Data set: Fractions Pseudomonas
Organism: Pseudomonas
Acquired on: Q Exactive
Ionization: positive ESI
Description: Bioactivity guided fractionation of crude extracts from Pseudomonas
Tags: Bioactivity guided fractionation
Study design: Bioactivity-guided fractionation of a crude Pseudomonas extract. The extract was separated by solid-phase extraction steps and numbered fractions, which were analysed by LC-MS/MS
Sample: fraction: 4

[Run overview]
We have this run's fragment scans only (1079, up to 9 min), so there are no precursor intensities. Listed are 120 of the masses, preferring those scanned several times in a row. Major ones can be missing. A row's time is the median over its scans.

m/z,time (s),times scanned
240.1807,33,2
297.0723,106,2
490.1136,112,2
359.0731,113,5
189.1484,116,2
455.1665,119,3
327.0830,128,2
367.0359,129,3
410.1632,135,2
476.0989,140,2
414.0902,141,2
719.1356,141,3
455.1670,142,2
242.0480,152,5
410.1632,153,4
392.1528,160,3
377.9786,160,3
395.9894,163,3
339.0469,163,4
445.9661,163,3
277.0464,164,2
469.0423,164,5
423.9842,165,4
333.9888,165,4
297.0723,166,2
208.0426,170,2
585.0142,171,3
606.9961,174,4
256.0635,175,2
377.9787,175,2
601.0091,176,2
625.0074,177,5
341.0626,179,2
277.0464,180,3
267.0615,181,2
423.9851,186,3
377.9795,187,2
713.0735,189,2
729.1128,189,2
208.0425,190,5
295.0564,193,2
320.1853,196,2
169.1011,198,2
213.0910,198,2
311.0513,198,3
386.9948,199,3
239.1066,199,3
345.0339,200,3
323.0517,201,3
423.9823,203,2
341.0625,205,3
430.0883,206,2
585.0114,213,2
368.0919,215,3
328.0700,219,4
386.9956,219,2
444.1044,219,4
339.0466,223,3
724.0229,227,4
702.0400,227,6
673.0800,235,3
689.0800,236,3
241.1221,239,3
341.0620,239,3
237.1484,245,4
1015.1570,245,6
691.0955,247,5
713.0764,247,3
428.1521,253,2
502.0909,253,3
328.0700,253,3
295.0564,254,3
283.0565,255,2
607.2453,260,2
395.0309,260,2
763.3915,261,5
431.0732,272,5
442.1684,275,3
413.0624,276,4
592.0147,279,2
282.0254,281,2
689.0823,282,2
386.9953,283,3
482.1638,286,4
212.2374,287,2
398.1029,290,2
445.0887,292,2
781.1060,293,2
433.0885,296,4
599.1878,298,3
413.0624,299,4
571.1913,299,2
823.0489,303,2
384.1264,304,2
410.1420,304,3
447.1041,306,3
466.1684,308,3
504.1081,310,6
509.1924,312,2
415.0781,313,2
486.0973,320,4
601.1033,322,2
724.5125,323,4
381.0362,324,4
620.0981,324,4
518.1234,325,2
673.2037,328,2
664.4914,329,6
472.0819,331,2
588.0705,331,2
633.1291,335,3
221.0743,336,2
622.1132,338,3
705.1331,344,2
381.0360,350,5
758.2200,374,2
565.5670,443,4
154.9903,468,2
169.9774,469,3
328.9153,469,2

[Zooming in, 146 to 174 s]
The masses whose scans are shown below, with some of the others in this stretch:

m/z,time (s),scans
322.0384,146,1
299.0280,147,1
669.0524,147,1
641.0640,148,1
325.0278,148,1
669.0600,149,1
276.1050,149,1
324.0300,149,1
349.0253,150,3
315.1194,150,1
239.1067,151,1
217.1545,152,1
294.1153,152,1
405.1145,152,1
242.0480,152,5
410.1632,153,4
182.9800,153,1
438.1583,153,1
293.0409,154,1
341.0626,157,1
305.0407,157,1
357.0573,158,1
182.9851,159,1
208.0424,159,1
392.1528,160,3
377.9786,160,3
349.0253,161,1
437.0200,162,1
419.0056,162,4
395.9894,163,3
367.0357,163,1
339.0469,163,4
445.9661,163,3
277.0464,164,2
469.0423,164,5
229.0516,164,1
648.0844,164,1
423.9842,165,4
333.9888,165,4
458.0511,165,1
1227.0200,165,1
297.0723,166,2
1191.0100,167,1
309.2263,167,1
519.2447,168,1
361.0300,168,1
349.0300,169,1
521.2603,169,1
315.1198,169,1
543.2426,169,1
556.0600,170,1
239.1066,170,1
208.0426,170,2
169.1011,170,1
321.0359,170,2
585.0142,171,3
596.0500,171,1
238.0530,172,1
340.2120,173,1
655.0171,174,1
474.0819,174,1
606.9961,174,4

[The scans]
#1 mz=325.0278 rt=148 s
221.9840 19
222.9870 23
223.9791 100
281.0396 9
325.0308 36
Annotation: Likely inorganic or metal-containing ion.

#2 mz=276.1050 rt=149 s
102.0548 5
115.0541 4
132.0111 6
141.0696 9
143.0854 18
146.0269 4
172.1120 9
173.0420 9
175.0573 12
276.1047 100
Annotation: Ion formula probably C15H18NO2S+.
Peaks:
102.0548 = C4H8NO2+
115.0541 = C9H7+
132.0111 = C4H6NO2S+
141.0696 = C11H9+
143.0854 = C11H11+
146.0269 = C5H8NO2S+
172.1120 = C12H14N+
173.0420 = C11H9S+
175.0573 = C11H11S+
276.1047 = C15H18NO2S+ precursor

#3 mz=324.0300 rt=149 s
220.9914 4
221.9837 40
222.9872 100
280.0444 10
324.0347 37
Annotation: Likely inorganic or metal-containing ion.

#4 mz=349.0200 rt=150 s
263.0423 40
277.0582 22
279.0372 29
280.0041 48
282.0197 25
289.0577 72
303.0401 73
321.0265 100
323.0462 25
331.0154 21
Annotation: No formula scored well. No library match.

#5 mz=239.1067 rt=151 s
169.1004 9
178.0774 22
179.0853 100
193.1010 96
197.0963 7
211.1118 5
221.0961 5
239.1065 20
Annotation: Composition C16H15O2+; not identified further.
Peaks:
169.1004 = C13H13+ loss of C3H2O2
178.0774 = C14H10+•
179.0853 = C14H11+ loss of C2H4O2
193.1010 = C15H13+ loss of CH2O2
197.0963 = C14H13O+ loss of C2H2O
211.1118 = C15H15O+ loss of CO
221.0961 = C16H13O+ loss of H2O
239.1065 = C16H15O2+ precursor

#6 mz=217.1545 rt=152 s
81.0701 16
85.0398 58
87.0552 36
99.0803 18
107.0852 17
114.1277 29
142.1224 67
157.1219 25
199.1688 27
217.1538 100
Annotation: Ion formula probably C10H21N2O3+.
Peaks:
81.0701 = C6H9+
85.0398 = C3H5N2O+
87.0552 = C3H7N2O+
99.0803 = C6H11O+
107.0852 = C8H11+
114.1277 = C7H16N+
142.1224 = C8H16NO+ loss of C2H5NO2
157.1219 = C9H17O2+ loss of CH4N2O
217.1538 = C10H21N2O3+ precursor

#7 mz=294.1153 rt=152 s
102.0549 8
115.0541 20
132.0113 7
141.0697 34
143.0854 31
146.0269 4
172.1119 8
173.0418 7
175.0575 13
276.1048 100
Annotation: Likely formula C15H19NO3S ([M+H]+, ion C15H20NO3S+).
Peaks:
102.0549 = C4H8NO2+
115.0541 = C9H7+
132.0113 = C4H6NO2S+
141.0697 = C11H9+
143.0854 = C11H11+
146.0269 = C5H8NO2S+
172.1119 = C12H14N+
173.0418 = C11H9S+
175.0575 = C11H11S+
276.1048 = C15H18NO2S+ loss of H2O

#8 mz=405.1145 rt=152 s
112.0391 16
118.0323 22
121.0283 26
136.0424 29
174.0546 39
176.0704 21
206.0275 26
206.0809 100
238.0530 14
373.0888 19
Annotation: Losses from the precursor: CH4O to 373.0888. Fragments with one fitting formula: 112.0391 C5H6NO2+. Tentative formulas, best first: C16H25N2O6S2+ 0.31; C19H22ClN4O2S+ 0.15. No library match.

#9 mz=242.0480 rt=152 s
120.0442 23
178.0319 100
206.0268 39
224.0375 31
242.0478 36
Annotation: Likely formula C10H11NO4S ([M+H]+, ion C10H12NO4S+).
Chance of each structure for C10H11NO4S [M+H]+:
O=C(O)c1ccccc1NC(CS)C(=O)O (in silico), p=0.08
Oc1ccccc1C1=NC(O)(C(O)O)CS1 (in silico), p=0.04
something else, p=0.88
Peaks:
120.0442 = C7H6NO+
178.0319 = C9H8NOS+ loss of CH2O2 + H2O
206.0268 = C10H8NO2S+ loss of 2 H2O
224.0375 = C10H10NO3S+ loss of H2O
242.0478 = C10H12NO4S+ precursor

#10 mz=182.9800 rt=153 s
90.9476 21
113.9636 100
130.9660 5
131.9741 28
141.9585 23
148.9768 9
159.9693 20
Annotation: Likely inorganic or metal-containing ion.

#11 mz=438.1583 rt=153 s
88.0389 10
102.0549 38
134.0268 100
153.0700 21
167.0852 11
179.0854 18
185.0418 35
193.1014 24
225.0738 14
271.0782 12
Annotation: Fragments with one fitting formula: 102.0549 C4H8NO2+, 88.0389 C3H6NO2+. Tentative formulas, best first: C21H28NO7S+ 0.40. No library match.

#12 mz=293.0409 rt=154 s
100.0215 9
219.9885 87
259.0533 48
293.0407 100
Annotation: Likely formula C13H12N2O2S2 ([M+H]+, ion C13H13N2O2S2+).
Peaks:
100.0215 = C4H6NS+
219.9885 = C10H6NOS2+ loss of C3H7NO
259.0533 = C13H11N2O2S+ loss of H2S
293.0407 = C13H13N2O2S2+ precursor

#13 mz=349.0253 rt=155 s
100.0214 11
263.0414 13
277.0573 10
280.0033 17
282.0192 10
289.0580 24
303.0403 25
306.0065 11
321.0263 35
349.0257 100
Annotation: No formula scored well. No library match.

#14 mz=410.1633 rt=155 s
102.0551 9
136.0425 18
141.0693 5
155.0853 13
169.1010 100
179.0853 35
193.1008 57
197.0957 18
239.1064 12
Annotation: Tentative formulas, best first: C20H28NO6S+ 0.68. The first would be C20H27NO6S as [M+H]+. Assuming C20H28NO6S+: fragment formulas: 239.1064 C16H15O2+, 197.0957 C14H13O+, 193.1008 C15H13+, 179.0853 C14H11+, 169.1010 C13H13+, 155.0853 C12H11+, 141.0693 C11H9+, 136.0425 C4H10NO2S+, 102.0551 C4H8NO2+. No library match.

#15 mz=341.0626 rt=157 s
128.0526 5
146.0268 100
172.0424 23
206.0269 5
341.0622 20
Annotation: Ion formula probably C14H17N2O4S2+.
Peaks:
128.0526 = C6H10NS+
146.0268 = C5H8NO2S+
172.0424 = C7H10NO2S+
206.0269 = C10H8NO2S+
341.0622 = C14H17N2O4S2+ precursor

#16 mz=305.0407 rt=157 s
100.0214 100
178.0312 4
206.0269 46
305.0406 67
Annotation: Likely formula C14H12N2O2S2 ([M+H]+, ion C14H13N2O2S2+).
Peaks:
100.0214 = C4H6NS+
178.0312 = C9H8NOS+
206.0269 = C10H8NO2S+ loss of C4H5NS
305.0406 = C14H13N2O2S2+ precursor

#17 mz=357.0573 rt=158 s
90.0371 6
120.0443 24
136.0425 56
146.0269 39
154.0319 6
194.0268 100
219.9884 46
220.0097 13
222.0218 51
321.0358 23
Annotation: Likely formula C14H16N2O5S2 ([M+H]+, ion C14H17N2O5S2+).
Peaks:
90.0371 = C3H8NS+
120.0443 = C7H6NO+
136.0425 = C4H10NO2S+
146.0269 = C5H8NO2S+
154.0319 = C7H8NOS+
194.0268 = C9H8NO2S+
219.9884 = C10H6NOS2+
220.0097 = C7H10NO3S2+
222.0218 = C10H8NO3S+
321.0358 = C14H13N2O3S2+ loss of 2 H2O

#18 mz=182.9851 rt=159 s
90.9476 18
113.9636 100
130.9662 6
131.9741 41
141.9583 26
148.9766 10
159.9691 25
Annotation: Likely inorganic or metal-containing ion.

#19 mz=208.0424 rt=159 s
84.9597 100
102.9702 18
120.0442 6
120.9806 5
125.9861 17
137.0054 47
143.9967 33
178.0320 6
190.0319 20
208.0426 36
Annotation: Likely inorganic or metal-containing ion.

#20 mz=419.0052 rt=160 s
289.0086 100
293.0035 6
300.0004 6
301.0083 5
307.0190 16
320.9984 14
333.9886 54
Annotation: Reads as iron adduct ion (FeC17H15O9+).

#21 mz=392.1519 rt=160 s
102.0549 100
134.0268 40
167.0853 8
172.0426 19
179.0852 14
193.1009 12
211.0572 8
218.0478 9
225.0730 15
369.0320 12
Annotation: Tentative formulas, best first: C20H26NO5S+ 0.58. Assuming C20H26NO5S+: fragments: 225.0730 C15H13S+, 218.0478 C8H12NO4S+, 211.0572 C14H11S+, 193.1009 C15H13+, 179.0852 C14H11+, 172.0426 C7H10NO2S+, 167.0853 C13H11+, 134.0268 C4H8NO2S+, 102.0549 C4H8NO2+. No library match.

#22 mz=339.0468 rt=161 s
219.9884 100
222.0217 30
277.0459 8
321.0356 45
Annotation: Ion formula probably C14H15N2O4S2+.
Peaks:
219.9884 = C10H6NOS2+
222.0217 = C10H8NO3S+
277.0459 = C13H13N2OS2+ loss of CH2O3
321.0356 = C14H13N2O3S2+ loss of H2O

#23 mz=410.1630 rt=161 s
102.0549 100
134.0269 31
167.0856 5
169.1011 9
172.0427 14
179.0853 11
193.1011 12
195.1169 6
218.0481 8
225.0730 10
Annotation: Tentative formulas, best first: C20H28NO6S+ 0.79. Assuming C20H28NO6S+: fragments: 225.0730 C15H13S+, 218.0481 C8H12NO4S+, 195.1169 C15H15+, 193.1011 C15H13+, 179.0853 C14H11+, 172.0427 C7H10NO2S+, 169.1011 C13H13+, 167.0856 C13H11+, 134.0269 C4H8NO2S+, 102.0549 C4H8NO2+. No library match.

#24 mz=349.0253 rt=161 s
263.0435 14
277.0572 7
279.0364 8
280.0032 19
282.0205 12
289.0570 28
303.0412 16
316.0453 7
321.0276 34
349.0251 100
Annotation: No formula scored well. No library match.

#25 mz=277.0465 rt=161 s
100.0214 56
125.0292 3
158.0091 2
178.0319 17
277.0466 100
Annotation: Ion formula probably C13H13N2OS2+.
Peaks:
100.0214 = C4H6NS+
158.0091 = C6H8NS2+
178.0319 = C9H8NOS+ loss of C4H5NS
277.0466 = C13H13N2OS2+ precursor

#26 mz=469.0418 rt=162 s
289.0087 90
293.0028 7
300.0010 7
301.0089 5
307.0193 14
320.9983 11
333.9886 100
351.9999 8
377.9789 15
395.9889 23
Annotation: Losses from the precursor: C3H9NO2 to 377.9789. Tentative formulas, best first: C14H19N2O12P2+ 0.36. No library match.

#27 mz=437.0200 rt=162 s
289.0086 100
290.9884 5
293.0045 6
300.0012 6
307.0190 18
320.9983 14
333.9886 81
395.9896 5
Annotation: Tentative formulas, best first: C19H14KN2O6S+ 0.10. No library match.

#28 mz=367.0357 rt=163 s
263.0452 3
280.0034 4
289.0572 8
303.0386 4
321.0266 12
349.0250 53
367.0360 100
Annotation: Losses from the precursor: H2O to 349.0250. Tentative formulas, best first: C16H10F3N2O3S+ 0.55; C19H9F2N2O2S+ 0.45. The first would be C16H9F3N2O3S as [M+H]+. Assuming C16H10F3N2O3S+: peaks explained: 349.0250 C16H8F3N2O2S+, 289.0572 C15H8F3N2O+. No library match.

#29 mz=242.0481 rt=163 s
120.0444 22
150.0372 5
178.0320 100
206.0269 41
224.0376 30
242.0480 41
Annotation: Likely formula C10H11NO4S ([M+H]+, ion C10H12NO4S+).
Chance of each structure for C10H11NO4S [M+H]+:
O=C(O)c1ccccc1NC(CS)C(=O)O (in silico), p=0.08
Oc1ccccc1C1=NC(O)(C(O)O)CS1 (in silico), p=0.04
something else, p=0.88
Peaks:
120.0444 = C7H6NO+
150.0372 = C8H8NS+ loss of C2H4O4
178.0320 = C9H8NOS+ loss of CH2O2 + H2O
206.0269 = C10H8NO2S+ loss of 2 H2O
224.0376 = C10H10NO3S+ loss of H2O
242.0480 = C10H12NO4S+ precursor

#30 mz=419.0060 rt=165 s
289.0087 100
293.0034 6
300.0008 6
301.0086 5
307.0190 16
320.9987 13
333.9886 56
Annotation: Reads as iron adduct ion (FeC17H15O9+).

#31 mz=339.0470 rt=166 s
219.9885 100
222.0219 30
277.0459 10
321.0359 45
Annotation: Ion formula probably C14H15N2O4S2+.
Peaks:
219.9885 = C10H6NOS2+
222.0219 = C10H8NO3S+
277.0459 = C13H13N2OS2+ loss of CH2O3
321.0359 = C14H13N2O3S2+ loss of H2O

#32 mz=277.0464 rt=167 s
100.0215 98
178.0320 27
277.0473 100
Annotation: Ion formula probably C13H13N2OS2+.
Peaks:
100.0215 = C4H6NS+
178.0320 = C9H8NOS+ loss of C4H5NS
277.0473 = C13H13N2OS2+ precursor

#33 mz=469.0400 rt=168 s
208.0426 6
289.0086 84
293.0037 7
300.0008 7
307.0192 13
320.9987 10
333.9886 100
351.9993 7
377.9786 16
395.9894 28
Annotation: Tentative formulas, best first: C14H19N2O12P2+ 0.57. The first would be C14H18N2O12P2 as [M+H]+. Assuming C14H19N2O12P2+: fragment formulas: 395.9894 C11H12NO11P2+, 377.9786 C11H10NO10P2+, 351.9993 C10H12NO9P2+, 333.9886 C10H10NO8P2+, 307.0192 C12H7N2O8+. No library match.

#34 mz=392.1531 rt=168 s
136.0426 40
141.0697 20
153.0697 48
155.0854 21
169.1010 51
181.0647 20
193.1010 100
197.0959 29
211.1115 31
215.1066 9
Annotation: Tentative formulas, best first: C20H26NO5S+ 0.61. Assuming C20H26NO5S+: assigned ions: 215.1066 C14H15O2+, 211.1115 C15H15O+, 197.0959 C14H13O+, 193.1010 C15H13+, 181.0647 C13H9O+, 169.1010 C13H13+, 155.0854 C12H11+, 153.0697 C12H9+, 141.0697 C11H9+, 136.0426 C4H10NO2S+. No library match.

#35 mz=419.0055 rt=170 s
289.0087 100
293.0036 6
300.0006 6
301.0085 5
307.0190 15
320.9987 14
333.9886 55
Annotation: Reads as iron adduct ion (FeC17H15O9+).

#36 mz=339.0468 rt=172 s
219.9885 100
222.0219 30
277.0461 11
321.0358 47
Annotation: Ion formula probably C14H15N2O4S2+.
Peaks:
219.9885 = C10H6NOS2+
222.0219 = C10H8NO3S+
277.0461 = C13H13N2OS2+ loss of CH2O3
321.0358 = C14H13N2O3S2+ loss of H2O

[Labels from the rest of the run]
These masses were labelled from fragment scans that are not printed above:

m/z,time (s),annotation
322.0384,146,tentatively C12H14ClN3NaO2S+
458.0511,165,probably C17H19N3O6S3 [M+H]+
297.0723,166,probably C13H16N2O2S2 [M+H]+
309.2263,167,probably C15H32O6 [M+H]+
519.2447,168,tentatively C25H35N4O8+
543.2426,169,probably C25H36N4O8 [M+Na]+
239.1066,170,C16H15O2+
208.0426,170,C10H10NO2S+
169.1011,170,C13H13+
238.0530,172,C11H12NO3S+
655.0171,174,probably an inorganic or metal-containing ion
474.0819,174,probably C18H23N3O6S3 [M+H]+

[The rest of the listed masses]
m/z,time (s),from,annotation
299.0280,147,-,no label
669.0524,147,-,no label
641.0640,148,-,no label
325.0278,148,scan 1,probably an inorganic or metal-containing ion
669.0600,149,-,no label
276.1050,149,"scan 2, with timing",probably [M+H-H2O]+ of the molecule that gives 294.1153 (C15H19NO3S)
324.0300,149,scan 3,probably an inorganic or metal-containing ion
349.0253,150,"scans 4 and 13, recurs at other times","no label (perhaps background, or a peak's tail)"
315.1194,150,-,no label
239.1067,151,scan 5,C16H15O2+
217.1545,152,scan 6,tentatively C10H21N2O3+
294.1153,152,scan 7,probably C15H19NO3S [M+H]+
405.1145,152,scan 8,no label
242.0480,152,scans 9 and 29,probably C10H11NO4S [M+H]+
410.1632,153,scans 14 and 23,no label
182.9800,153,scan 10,probably an inorganic or metal-containing ion
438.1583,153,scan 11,no label
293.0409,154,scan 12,probably C13H12N2O2S2 [M+H]+
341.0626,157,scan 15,tentatively C14H17N2O4S2+
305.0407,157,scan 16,probably C14H12N2O2S2 [M+H]+
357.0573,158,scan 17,probably C14H16N2O5S2 [M+H]+
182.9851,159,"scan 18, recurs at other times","probably an inorganic or metal-containing ion (perhaps background, or a peak's tail)"
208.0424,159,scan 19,probably an inorganic or metal-containing ion
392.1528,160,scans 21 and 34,no label
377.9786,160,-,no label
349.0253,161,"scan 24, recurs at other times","no label (perhaps background, or a peak's tail)"
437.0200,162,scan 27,no label
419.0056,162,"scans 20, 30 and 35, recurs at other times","probably an iron adduct ion (perhaps background, or a peak's tail)"
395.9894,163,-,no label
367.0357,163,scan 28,no label
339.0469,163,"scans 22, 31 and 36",tentatively C14H15N2O4S2+
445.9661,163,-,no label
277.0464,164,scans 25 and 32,tentatively C13H13N2OS2+
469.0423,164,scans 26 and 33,no label
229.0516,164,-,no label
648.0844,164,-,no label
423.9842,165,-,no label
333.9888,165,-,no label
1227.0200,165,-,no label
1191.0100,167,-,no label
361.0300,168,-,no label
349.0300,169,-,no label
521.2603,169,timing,probably [M+H]+ of the molecule that gives 543.2426 (C25H36N4O8)
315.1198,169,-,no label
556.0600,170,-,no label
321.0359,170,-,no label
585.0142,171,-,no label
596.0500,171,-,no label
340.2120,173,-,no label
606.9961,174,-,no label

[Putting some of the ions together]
- At 152 s, 2 masses probably come from one molecule, C15H19NO3S: 294.1153 [M+H]+ and 276.1050 [M+H-H2O]+.
- At 169 s, 2 masses probably come from one molecule, C25H36N4O8: 543.2426 [M+Na]+ and 521.2603 [M+H]+.